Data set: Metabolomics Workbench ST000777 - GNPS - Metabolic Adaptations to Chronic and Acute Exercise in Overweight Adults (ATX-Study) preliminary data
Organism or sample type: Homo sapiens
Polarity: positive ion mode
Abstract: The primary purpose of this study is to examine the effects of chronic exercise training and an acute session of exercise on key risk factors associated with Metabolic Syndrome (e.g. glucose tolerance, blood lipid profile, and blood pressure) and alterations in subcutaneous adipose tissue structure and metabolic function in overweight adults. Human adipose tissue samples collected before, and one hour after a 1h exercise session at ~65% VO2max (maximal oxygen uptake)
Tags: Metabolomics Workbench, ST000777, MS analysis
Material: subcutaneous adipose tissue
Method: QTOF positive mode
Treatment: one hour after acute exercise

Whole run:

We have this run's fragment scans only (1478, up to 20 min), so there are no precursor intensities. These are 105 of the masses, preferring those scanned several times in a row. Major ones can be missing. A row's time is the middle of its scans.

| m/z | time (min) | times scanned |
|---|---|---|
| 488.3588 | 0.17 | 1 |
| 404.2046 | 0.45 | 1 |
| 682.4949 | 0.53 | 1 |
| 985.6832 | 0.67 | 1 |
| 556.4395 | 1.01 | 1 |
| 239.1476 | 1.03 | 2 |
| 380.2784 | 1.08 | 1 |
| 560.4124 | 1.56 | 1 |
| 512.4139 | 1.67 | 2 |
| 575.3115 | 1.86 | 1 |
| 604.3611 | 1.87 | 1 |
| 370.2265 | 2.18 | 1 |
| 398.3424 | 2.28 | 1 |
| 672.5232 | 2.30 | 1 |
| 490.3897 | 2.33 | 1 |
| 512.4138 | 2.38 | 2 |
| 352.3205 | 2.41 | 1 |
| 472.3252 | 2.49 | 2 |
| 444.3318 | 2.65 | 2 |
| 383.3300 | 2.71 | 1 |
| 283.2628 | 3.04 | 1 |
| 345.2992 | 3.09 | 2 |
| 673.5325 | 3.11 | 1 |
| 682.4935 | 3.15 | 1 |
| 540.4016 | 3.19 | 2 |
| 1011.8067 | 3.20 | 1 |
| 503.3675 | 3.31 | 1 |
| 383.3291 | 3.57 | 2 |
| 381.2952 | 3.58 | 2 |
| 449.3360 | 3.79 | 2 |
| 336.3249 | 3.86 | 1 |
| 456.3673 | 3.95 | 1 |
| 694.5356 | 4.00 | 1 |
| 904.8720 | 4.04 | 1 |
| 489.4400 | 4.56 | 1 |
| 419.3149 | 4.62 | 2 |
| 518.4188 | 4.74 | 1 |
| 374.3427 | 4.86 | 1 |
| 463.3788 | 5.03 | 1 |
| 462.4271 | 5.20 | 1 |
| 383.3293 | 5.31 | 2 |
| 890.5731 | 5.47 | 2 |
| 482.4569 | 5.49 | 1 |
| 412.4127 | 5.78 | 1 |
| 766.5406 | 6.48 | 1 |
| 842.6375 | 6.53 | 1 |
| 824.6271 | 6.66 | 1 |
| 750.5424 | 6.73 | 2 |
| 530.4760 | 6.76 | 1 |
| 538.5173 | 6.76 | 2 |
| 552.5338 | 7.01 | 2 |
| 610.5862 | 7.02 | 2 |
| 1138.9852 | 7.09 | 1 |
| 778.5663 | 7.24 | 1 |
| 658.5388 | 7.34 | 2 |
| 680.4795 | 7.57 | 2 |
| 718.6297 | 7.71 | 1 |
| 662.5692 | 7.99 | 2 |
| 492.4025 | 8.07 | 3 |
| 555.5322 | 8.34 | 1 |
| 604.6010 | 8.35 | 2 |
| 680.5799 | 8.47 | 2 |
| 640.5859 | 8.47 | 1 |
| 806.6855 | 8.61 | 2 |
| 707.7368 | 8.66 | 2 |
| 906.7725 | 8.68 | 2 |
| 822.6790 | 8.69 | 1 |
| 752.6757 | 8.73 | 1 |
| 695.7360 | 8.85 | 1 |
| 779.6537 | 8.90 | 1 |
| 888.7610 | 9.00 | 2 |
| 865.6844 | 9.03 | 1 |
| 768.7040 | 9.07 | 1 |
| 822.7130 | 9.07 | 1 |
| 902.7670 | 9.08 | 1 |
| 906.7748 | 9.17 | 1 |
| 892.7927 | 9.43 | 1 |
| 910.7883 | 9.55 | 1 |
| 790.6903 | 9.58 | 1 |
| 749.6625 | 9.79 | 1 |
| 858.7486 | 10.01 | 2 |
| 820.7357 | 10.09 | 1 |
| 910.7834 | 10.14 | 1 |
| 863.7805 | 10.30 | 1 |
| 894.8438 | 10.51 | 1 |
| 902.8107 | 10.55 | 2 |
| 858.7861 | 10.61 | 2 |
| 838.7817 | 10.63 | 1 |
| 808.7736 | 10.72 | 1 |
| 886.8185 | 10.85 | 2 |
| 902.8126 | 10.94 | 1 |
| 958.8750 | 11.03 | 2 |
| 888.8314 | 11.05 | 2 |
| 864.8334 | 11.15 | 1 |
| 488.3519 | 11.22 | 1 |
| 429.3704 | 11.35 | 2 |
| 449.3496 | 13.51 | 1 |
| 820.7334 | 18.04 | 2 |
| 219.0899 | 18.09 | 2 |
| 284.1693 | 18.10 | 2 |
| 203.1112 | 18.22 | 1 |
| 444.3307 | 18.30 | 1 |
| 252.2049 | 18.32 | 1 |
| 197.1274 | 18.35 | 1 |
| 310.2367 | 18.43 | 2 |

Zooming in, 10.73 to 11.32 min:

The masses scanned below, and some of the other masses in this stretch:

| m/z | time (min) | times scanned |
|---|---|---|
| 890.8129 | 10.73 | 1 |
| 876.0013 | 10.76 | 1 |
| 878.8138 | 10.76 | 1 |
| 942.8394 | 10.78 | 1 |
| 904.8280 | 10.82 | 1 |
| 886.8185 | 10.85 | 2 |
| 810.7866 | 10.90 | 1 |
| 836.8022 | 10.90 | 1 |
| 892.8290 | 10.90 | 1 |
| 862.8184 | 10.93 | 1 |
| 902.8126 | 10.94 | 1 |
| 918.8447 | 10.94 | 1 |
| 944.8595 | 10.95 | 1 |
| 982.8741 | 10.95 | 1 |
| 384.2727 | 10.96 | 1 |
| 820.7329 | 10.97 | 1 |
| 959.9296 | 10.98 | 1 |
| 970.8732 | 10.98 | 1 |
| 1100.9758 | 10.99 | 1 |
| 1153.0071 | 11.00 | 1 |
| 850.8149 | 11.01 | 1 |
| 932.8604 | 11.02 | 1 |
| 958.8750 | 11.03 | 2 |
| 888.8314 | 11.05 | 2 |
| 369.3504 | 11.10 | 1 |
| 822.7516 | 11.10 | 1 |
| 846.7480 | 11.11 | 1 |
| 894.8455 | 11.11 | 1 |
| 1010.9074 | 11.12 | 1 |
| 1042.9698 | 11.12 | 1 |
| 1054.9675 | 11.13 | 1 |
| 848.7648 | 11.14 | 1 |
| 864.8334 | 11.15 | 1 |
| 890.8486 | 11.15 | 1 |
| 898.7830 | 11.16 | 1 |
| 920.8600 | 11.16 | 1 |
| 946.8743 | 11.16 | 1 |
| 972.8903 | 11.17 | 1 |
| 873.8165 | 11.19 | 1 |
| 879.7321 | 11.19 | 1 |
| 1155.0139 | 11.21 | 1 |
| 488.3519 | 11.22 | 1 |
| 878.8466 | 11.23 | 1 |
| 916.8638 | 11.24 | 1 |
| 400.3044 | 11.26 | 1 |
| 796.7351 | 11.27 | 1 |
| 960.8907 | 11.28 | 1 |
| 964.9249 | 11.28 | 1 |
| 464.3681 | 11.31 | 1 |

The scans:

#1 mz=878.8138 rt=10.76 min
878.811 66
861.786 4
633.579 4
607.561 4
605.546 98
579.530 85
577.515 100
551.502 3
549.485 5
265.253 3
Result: Lipid: TG 52:1 (C55H104O6, [M+NH4]+).
Peaks: 549.485 = C35H65O4+; 878.811 = C55H108NO6+ precursor

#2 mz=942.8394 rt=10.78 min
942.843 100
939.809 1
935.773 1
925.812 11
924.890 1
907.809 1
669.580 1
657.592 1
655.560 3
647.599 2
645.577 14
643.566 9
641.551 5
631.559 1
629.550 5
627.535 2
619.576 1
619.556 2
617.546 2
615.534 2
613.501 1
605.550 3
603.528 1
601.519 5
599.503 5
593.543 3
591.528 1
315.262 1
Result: Ion formula C60H112NO6+; adduct and structure open. Confidence 0.99. Class: Glycerolipids.
Peaks: 599.503 = C39H67O4+; 601.519 = C39H69O4+; 605.550 = C39H73O4+; 615.534 = C40H71O4+; 619.556 = C39H73NO4+•; 627.535 = C41H71O4+; 629.550 = C41H73O4+; 641.551 = C42H73O4+; 643.566 = C42H75O4+; 647.599 = C42H79O4+; 669.580 = C44H77O4+; 907.809 = C60H107O5+; 942.843 = C60H112NO6+ precursor

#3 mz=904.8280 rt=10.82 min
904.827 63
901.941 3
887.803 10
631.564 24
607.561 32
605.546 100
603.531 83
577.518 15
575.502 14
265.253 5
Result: [M+NH4]+ of TG 54:2, C57H106O6 (rule-based lipid annotation).
Peaks: 265.253 = C18H33O+; 575.502 = C37H67O4+; 577.518 = C37H69O4+; 631.564 = C41H75O4+; 887.803 = C57H107O6+; 904.827 = C57H110NO6+ precursor

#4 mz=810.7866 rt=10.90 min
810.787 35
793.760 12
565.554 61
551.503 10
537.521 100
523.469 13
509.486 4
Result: Ion formula probably C51H104NO5+.
Peaks: 537.521 = C35H69O3+; 565.554 = C37H73O3+; 793.760 = C51H101O5+; 810.787 = C51H104NO5+ precursor

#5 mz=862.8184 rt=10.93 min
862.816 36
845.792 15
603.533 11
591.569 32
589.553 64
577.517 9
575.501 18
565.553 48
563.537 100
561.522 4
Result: Ion formula C55H108NO5+; adduct and structure open. Confidence 1.00.
Peaks: 561.522 = C37H69O3+; 565.553 = C37H73O3+; 577.517 = C37H69O4+; 589.553 = C39H73O3+; 591.569 = C39H75O3+; 845.792 = C55H105O5+; 862.816 = C55H108NO5+ precursor

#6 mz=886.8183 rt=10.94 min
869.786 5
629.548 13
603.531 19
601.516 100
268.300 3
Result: Ion formula C57H108NO5+; adduct and structure open. This scan alone may not settle the call.

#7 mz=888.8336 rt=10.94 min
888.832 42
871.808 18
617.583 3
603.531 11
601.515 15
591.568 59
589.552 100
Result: Ion formula C57H110NO5+; adduct and structure open. Another ion of the same compound would help confirm this.

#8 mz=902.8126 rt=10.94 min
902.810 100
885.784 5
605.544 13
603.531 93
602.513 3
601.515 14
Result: Ion formula probably C55H109NNaO6+. Another ion of the same compound would help confirm this. Confidence 0.87.
Peaks: 601.515 = C37H70NaO4+; 603.531 = C37H72NaO4+; 885.784 = C55H106NaO6+; 902.810 = C55H109NNaO6+ precursor

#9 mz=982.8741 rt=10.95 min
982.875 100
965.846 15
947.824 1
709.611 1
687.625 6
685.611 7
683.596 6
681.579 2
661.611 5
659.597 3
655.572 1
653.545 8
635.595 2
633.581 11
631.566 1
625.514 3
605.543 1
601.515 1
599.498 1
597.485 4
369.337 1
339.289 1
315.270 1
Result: Ion formula C63H116NO6+; adduct and structure open. Confidence 0.99.
Peaks: 315.270 = C22H35O+; 339.289 = C21H39O3+; 369.337 = C23H45O3+; 597.485 = C39H65O4+; 633.581 = C41H77O4+; 635.595 = C41H79O4+; 659.597 = C43H79O4+; 661.611 = C43H81O4+; 681.579 = C45H77O4+; 683.596 = C45H79O4+; 685.611 = C45H81O4+; 709.611 = C47H81O4+; 982.875 = C63H116NO6+ precursor

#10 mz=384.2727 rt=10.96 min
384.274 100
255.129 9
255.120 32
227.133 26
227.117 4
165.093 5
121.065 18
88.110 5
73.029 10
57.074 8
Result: Ion formula probably C21H38NO5+. This scan alone may not settle the call.

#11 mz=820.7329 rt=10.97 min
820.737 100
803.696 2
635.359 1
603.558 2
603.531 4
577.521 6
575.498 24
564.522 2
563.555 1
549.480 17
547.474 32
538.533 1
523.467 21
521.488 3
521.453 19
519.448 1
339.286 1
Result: Level 3: TG 48:2 | C51H94O6 | [M+NH4]+.
Peaks: 547.474 = C35H63O4+; 577.521 = C37H69O4+; 603.558 = C36H75O6+; 820.737 = C51H98NO6+ precursor

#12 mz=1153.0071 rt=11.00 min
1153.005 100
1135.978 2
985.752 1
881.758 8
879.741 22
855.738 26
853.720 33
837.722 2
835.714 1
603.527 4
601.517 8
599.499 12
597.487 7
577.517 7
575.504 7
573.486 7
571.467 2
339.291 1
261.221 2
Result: Ion formula C73H134NO8+; adduct and structure open.

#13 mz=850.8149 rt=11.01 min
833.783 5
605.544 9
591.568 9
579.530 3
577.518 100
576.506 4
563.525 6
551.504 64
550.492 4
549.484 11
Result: Ion formula probably C54H108NO5+.

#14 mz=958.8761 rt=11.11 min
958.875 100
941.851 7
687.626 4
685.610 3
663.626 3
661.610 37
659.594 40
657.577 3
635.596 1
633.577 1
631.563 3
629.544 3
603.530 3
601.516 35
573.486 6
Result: Lipid: TG 58:3 (C61H112O6, [M+NH4]+).
Peaks: 573.486 = C37H65O4+; 601.516 = C39H69O4+; 631.563 = C41H75O4+; 659.594 = C43H79O4+; 661.610 = C43H81O4+; 663.626 = C43H83O4+; 685.610 = C45H81O4+; 687.626 = C45H83O4+; 941.851 = C61H113O6+; 958.875 = C61H116NO6+ precursor

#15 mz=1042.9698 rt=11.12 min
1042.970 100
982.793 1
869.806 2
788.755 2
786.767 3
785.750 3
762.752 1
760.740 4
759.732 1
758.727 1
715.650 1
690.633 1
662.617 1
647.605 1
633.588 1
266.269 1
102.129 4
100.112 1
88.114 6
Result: Ion formula probably C67H128NO6+.

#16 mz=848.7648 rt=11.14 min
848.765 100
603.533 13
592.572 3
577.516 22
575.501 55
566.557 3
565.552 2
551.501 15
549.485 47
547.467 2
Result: triacylglycerol; TG 50:2; C53H98O6; [M+NH4]+.
Peaks: 549.485 = C35H65O4+; 551.501 = C35H67O4+; 575.501 = C37H67O4+; 603.533 = C39H71O4+; 848.765 = C53H102NO6+ precursor

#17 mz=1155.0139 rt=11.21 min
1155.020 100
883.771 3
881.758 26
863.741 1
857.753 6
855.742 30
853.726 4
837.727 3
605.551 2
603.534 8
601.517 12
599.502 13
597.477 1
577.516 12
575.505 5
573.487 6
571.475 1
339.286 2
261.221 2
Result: [M+NH4]+ of C73H132O8; a weak lead is CCCCCC=CCC=CCCCCCCCC(=O)OCC(COC(=O)CCCCCCCC=CCC=CCCCCC)OC(=O)CCCCCC(CCCCCCCCCCC)OC(=O)CCCCCCCCCCCCCCC or something close to it.

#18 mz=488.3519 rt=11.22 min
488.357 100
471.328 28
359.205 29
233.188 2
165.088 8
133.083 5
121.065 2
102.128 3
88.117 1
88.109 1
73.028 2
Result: Mass differences fit NH3 to 471.328. By mass alone: 121.065 C8H9O+, 102.128 C6H16N+, 73.028 C3H5O2+.

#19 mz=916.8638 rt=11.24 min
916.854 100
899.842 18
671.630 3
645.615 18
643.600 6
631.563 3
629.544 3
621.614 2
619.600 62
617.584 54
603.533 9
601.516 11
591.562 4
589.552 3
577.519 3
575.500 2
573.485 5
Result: Ion formula probably C59H114NO5+.
Peaks: 577.519 = C37H69O4+; 603.533 = C39H71O4+; 617.584 = C41H77O3+; 619.600 = C41H79O3+; 631.563 = C41H75O4+; 643.600 = C43H79O3+; 645.615 = C43H81O3+; 899.842 = C59H111O5+

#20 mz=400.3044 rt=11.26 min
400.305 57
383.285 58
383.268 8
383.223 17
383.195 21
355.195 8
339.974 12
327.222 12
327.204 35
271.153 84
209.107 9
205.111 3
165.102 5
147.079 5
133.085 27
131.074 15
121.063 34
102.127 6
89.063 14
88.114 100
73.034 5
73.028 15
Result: Ion formula probably C22H42NO5+. This spectrum alone may not be enough to confirm it.

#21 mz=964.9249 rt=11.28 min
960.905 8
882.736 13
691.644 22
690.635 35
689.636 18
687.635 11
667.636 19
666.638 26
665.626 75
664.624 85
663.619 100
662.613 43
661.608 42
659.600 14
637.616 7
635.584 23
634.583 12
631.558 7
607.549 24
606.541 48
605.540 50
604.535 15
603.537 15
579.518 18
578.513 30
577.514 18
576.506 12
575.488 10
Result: Ion formula probably C61H122NO6+.

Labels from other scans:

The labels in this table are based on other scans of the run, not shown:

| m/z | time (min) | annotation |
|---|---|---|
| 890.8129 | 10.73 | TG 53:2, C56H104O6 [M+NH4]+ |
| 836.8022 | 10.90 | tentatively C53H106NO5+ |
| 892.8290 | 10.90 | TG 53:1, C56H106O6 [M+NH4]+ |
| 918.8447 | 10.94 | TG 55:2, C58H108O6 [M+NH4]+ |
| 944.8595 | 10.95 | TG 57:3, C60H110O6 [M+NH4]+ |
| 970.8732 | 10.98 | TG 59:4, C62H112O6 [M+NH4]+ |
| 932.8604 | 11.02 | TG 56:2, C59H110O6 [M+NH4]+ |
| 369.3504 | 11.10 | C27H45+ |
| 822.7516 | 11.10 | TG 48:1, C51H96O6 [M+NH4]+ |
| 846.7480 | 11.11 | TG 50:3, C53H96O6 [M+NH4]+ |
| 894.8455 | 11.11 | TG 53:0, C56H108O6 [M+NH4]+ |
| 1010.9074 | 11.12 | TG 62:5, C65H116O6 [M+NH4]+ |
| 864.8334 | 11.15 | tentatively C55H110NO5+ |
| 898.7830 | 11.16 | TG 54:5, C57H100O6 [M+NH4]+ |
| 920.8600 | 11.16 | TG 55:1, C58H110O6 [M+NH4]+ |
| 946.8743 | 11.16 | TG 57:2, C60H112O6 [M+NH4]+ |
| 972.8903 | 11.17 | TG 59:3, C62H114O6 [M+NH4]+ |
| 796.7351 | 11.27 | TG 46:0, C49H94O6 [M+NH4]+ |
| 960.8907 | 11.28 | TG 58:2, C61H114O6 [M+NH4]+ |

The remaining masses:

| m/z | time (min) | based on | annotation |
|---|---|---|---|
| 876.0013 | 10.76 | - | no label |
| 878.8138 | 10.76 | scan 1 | TG 52:1, C55H104O6 [M+NH4]+ |
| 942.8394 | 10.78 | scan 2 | C60H112NO6+ |
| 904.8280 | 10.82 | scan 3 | TG 54:2, C57H106O6 [M+NH4]+ |
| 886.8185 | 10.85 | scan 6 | probably C57H108NO5+ |
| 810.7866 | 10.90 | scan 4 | tentatively C51H104NO5+ |
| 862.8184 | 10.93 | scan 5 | C55H108NO5+ |
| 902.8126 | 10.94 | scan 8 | tentatively C55H109NNaO6+ |
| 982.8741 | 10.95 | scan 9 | C63H116NO6+ |
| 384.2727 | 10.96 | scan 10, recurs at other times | tentatively C21H38NO5+ (perhaps background, or a peak's tail) |
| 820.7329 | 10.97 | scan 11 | TG 48:2, C51H94O6 [M+NH4]+ |
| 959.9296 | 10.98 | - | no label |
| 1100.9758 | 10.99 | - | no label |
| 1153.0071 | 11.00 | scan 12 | probably C73H134NO8+ |
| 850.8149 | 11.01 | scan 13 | tentatively C54H108NO5+ |
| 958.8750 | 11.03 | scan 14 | TG 58:3, C61H112O6 [M+NH4]+ |
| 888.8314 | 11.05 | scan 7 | probably C57H110NO5+ |
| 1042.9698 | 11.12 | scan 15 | tentatively C67H128NO6+ |
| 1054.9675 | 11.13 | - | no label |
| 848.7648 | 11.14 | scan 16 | TG 50:2, C53H98O6 [M+NH4]+ |
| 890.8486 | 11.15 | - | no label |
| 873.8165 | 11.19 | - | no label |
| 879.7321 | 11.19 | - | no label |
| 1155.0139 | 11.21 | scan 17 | tentatively CCCCCC=CCC=CCCCCCCCC(=O)OCC(COC(=O)CCCCCCCC=CCC=CCCCCC)OC(=O)CCCCCC(CCCCCCCCCCC)OC(=O)CCCCCCCCCCCCCCC or an isomer, C73H132O8 [M+NH4]+ |
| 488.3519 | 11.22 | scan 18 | no label |
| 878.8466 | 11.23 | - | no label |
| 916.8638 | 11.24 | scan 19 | tentatively C59H114NO5+ |
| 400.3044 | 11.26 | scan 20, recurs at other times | tentatively C22H42NO5+ (perhaps background, or a peak's tail) |
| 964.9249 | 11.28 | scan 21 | tentatively C61H122NO6+ |
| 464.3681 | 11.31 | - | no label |